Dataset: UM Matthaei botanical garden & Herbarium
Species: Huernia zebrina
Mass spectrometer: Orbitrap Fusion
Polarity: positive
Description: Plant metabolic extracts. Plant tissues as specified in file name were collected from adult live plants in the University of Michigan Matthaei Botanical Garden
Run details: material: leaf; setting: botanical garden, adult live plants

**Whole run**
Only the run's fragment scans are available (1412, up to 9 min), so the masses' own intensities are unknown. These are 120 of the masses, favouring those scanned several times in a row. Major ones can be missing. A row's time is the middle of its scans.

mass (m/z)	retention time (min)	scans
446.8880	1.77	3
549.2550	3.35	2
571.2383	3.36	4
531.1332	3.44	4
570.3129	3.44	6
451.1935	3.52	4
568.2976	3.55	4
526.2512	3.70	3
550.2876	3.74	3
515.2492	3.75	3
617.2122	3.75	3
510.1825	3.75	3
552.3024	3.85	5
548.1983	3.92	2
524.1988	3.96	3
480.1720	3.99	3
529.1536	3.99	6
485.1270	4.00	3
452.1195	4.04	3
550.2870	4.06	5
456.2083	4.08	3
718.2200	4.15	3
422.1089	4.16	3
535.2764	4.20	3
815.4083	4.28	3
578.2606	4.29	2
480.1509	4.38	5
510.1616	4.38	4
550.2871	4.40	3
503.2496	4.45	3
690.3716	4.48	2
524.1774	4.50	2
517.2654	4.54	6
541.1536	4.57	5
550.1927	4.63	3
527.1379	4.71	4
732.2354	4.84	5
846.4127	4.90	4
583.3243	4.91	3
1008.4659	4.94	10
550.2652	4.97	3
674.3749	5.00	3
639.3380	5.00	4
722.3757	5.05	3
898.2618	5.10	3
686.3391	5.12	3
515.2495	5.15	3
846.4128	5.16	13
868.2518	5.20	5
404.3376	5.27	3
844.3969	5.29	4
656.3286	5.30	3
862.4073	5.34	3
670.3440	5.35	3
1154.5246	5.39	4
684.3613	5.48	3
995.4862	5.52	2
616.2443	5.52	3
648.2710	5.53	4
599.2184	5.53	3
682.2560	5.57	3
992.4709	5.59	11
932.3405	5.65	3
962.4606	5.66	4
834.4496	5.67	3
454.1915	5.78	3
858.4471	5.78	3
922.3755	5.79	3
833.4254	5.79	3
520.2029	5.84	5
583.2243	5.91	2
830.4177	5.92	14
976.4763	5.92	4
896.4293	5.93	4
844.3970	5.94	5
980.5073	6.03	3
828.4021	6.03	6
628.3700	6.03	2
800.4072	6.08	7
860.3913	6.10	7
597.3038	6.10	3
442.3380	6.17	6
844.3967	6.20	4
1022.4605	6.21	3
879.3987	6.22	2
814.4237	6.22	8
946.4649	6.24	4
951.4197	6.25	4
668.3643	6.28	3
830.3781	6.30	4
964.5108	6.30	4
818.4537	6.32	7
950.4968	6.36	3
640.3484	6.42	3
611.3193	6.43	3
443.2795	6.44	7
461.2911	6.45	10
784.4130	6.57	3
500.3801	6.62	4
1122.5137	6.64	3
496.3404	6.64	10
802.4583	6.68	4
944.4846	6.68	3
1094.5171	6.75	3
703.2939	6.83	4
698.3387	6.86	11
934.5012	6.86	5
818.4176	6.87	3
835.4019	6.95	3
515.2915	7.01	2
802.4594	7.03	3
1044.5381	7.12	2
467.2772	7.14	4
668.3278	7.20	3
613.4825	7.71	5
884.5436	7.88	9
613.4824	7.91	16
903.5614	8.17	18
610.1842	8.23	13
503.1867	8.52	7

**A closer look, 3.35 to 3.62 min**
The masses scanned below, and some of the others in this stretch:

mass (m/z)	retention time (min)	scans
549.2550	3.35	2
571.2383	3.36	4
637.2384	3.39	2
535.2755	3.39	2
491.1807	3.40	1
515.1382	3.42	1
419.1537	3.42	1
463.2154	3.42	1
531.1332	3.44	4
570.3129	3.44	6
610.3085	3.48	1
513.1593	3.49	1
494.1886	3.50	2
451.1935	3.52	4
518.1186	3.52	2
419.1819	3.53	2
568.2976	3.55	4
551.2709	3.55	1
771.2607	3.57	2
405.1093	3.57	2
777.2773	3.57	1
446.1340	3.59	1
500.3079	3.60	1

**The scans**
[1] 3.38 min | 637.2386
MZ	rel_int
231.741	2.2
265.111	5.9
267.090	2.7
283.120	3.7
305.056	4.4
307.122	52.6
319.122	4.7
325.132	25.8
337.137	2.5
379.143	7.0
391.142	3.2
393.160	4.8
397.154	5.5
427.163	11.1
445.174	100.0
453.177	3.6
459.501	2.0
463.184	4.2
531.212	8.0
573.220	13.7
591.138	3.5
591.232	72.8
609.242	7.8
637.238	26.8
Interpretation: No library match. Tentative formulas, best first: C33H37N2O11+ 0.40. Precursor loses CH2O2 to 591.232.

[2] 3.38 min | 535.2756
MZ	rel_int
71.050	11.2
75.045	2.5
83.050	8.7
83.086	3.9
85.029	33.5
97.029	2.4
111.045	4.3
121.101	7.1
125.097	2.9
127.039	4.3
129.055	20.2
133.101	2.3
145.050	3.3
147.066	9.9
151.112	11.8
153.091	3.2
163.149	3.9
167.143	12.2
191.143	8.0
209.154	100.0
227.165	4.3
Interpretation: Composition C25H43O12+; not identified further. (p = 0.99).
Peaks: 227.165: C13H23O3+ | 209.154: C13H21O2+ | 191.143: C13H19O+ | 167.143: C11H19O+ | 151.112: C10H15O+ | 147.066: C6H11O4+ | 129.055: C6H9O3+ | 121.101: C9H13+ | 111.045: C6H7O2+ | 85.029: C4H5O2+ | 83.050: C5H7O+ | 71.050: C4H7O+

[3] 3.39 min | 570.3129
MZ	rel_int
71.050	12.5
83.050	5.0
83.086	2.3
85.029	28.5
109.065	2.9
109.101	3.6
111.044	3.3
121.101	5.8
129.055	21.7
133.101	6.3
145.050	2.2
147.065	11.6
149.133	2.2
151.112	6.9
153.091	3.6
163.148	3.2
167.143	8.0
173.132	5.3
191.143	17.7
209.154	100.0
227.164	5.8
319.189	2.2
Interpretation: Tentative composition C25H48NO13+. (p = 0.61).
Peaks: 227.164: C13H23O3+ | 209.154: C13H21O2+ | 191.143: C13H19O+ | 173.132: C13H17+ | 167.143: C11H19O+ | 151.112: C10H15O+ | 147.065: C6H11O4+ | 133.101: C10H13+ | 129.055: C6H9O3+ | 121.101: C9H13+ | 85.029: C4H5O2+ | 83.050: C5H7O+ | 71.050: C4H7O+

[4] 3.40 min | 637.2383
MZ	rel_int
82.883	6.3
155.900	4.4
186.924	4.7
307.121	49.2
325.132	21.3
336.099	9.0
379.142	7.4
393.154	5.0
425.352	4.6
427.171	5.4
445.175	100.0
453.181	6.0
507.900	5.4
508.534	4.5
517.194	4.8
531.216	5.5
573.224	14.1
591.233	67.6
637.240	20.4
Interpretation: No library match. Tentative formulas, best first: C33H37N2O11+ 0.45. Precursor loses CH2O2 to 591.233, CH2O2 + H2O to 573.224.

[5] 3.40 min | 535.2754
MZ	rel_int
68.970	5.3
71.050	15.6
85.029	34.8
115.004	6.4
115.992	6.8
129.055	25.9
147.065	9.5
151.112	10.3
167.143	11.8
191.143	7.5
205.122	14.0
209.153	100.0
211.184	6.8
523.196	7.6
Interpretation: Likely formula C25H42O12 ([M+H]+, ion C25H43O12+). (p = 0.93).
Peaks: 209.153: C13H21O2+ | 205.122: C13H17O2+ | 191.143: C13H19O+ | 167.143: C11H19O+ | 151.112: C10H15O+ | 147.065: C6H11O4+ | 129.055: C6H9O3+ | 85.029: C4H5O2+ | 71.050: C4H7O+

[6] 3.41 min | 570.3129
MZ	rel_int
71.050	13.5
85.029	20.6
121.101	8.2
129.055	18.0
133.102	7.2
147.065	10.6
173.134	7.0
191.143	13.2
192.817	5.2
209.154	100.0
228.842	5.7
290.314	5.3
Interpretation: Tentative composition C25H48NO13+. (p = 0.61).
Peaks: 209.154: C13H21O2+ | 191.143: C13H19O+ | 147.065: C6H11O4+ | 133.102: C10H13+ | 129.055: C6H9O3+ | 121.101: C9H13+ | 85.029: C4H5O2+ | 71.050: C4H7O+

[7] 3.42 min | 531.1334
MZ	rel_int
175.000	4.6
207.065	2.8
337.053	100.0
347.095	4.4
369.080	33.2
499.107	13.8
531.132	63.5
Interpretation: Tentative composition C20H28NaO15+. (p = 0.57).
Peaks: 531.132: C20H28NaO15+ precursor | 499.107: C19H24NaO14+ (CH4O lost) | 369.080: C14H18NaO10+ | 347.095: C12H20NaO10+ | 337.053: C13H14NaO9+ | 175.000: C7H4NaO4+

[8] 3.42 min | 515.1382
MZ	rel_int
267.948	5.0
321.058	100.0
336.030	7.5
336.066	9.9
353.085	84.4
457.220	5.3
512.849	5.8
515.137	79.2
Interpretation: Tentatively 6-O-Vanilloylsucrose, COc1cc(C(=O)OCC2OC(OC3(CO)OC(CO)C(O)C3O)C(O)C(O)C2O)ccc1O or a related isomer (C20H28O14, [M+Na]+). A better scan would help confirm this. (p = 0.52).
Chance of each structure for C20H28O14 [M+Na]+: 41% 6-O-Vanilloylsucrose, COc1cc(C(=O)OCC2OC(OC3(CO)OC(CO)C(O)C3O)C(O)C(O)C2O)ccc1O | 59% other
Peaks: 515.137: C20H28NaO14+ precursor | 353.085: C14H18NaO9+ | 321.058: C13H14NaO8+

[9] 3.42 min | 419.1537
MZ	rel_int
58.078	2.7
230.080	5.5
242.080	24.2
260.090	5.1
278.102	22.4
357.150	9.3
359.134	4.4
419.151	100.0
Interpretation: Tentative composition C16H28NaO11+. A better scan would help confirm this.

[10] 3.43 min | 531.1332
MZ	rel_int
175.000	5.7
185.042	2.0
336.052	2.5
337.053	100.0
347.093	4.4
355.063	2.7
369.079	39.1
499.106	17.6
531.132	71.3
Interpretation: Tentative composition C20H28NaO15+. (p = 0.57).
Peaks: 531.132: C20H28NaO15+ precursor | 499.106: C19H24NaO14+ (CH4O lost) | 369.079: C14H18NaO10+ | 337.053: C13H14NaO9+ | 175.000: C7H4NaO4+

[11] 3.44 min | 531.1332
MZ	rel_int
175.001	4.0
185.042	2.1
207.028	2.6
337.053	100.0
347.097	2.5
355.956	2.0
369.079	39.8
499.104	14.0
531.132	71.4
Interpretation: Tentative composition C20H28NaO15+. (p = 0.57).
Peaks: 531.132: C20H28NaO15+ precursor | 499.104: C19H24NaO14+ (CH4O lost) | 369.079: C14H18NaO10+ | 337.053: C13H14NaO9+ | 175.001: C7H4NaO4+

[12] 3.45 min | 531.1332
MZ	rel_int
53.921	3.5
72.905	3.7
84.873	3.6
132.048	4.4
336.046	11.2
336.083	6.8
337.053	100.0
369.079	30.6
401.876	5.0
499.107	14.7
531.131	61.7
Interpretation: Tentative composition C20H28NaO15+. (p = 0.57).
Peaks: 531.131: C20H28NaO15+ precursor | 499.107: C19H24NaO14+ (CH4O lost) | 369.079: C14H18NaO10+ | 337.053: C13H14NaO9+ | 336.046: C13H13NaO9+•

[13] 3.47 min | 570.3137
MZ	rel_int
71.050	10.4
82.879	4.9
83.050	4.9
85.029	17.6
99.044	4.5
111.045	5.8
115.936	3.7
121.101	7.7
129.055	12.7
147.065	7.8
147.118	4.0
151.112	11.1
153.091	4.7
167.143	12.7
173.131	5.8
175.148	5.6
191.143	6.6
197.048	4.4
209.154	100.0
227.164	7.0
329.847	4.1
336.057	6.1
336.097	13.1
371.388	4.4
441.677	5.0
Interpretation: Tentative composition C25H48NO13+. (p = 0.61).
Peaks: 227.164: C13H23O3+ | 209.154: C13H21O2+ | 191.143: C13H19O+ | 175.148: C13H19+ | 167.143: C11H19O+ | 153.091: C9H13O2+ | 151.112: C10H15O+ | 147.118: C11H15+ | 147.065: C6H11O4+ | 129.055: C6H9O3+ | 121.101: C9H13+ | 111.045: C6H7O2+ | 99.044: C5H7O2+ | 85.029: C4H5O2+ | 83.050: C5H7O+ | 71.050: C4H7O+

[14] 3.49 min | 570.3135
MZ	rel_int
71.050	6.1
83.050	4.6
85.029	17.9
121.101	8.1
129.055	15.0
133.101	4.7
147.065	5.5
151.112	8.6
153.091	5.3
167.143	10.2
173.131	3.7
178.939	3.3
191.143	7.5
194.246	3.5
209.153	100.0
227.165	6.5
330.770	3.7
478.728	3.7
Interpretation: Tentative composition C25H48NO13+. (p = 0.61).
Peaks: 227.165: C13H23O3+ | 209.153: C13H21O2+ | 191.143: C13H19O+ | 167.143: C11H19O+ | 153.091: C9H13O2+ | 151.112: C10H15O+ | 147.065: C6H11O4+ | 133.101: C10H13+ | 129.055: C6H9O3+ | 121.101: C9H13+ | 85.029: C4H5O2+ | 83.050: C5H7O+ | 71.050: C4H7O+

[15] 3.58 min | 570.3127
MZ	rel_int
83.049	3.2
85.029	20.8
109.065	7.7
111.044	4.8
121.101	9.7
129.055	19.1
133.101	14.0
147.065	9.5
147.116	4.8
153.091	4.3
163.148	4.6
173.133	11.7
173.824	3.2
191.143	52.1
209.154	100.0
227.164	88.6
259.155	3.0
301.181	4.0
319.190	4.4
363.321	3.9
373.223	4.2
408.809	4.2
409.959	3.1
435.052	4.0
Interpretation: Tentative composition C25H48NO13+. (p = 0.61).
Peaks: 373.223: C19H33O7+ | 301.181: C19H25O3+ | 227.164: C13H23O3+ | 209.154: C13H21O2+ | 191.143: C13H19O+ | 173.133: C13H17+ | 163.148: C12H19+ | 153.091: C9H13O2+ | 147.116: C11H15+ | 147.065: C6H11O4+ | 133.101: C10H13+ | 129.055: C6H9O3+ | 121.101: C9H13+ | 111.044: C6H7O2+ | 109.065: C7H9O+ | 85.029: C4H5O2+

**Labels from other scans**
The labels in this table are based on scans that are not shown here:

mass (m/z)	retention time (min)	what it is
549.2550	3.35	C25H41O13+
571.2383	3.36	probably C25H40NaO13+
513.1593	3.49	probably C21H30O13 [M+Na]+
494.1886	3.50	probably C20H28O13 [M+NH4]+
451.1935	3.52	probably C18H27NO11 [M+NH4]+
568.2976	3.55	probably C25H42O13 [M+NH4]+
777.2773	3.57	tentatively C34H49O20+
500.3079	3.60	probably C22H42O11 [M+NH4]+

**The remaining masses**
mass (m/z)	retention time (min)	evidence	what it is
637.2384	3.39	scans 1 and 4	unassigned
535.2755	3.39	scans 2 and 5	probably C25H42O12 [M+H]+
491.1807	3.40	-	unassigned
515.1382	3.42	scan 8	tentatively 6-O-Vanilloylsucrose or an isomer, C20H28O14 [M+Na]+
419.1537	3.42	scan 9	tentatively C16H28NaO11+
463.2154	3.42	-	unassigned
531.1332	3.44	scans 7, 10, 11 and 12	tentatively C20H28NaO15+
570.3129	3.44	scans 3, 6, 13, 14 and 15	tentatively C25H48NO13+
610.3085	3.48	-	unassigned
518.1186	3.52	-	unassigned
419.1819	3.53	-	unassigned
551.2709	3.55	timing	probably [M+H]+ of the molecule that gives 568.2976 (C25H42O13)
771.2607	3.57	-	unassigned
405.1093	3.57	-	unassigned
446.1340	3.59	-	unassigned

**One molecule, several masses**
- At 3.55 min, 2 masses probably come from one molecule, C25H42O13: 568.2976 [M+NH4]+ and 551.2709 [M+H]+.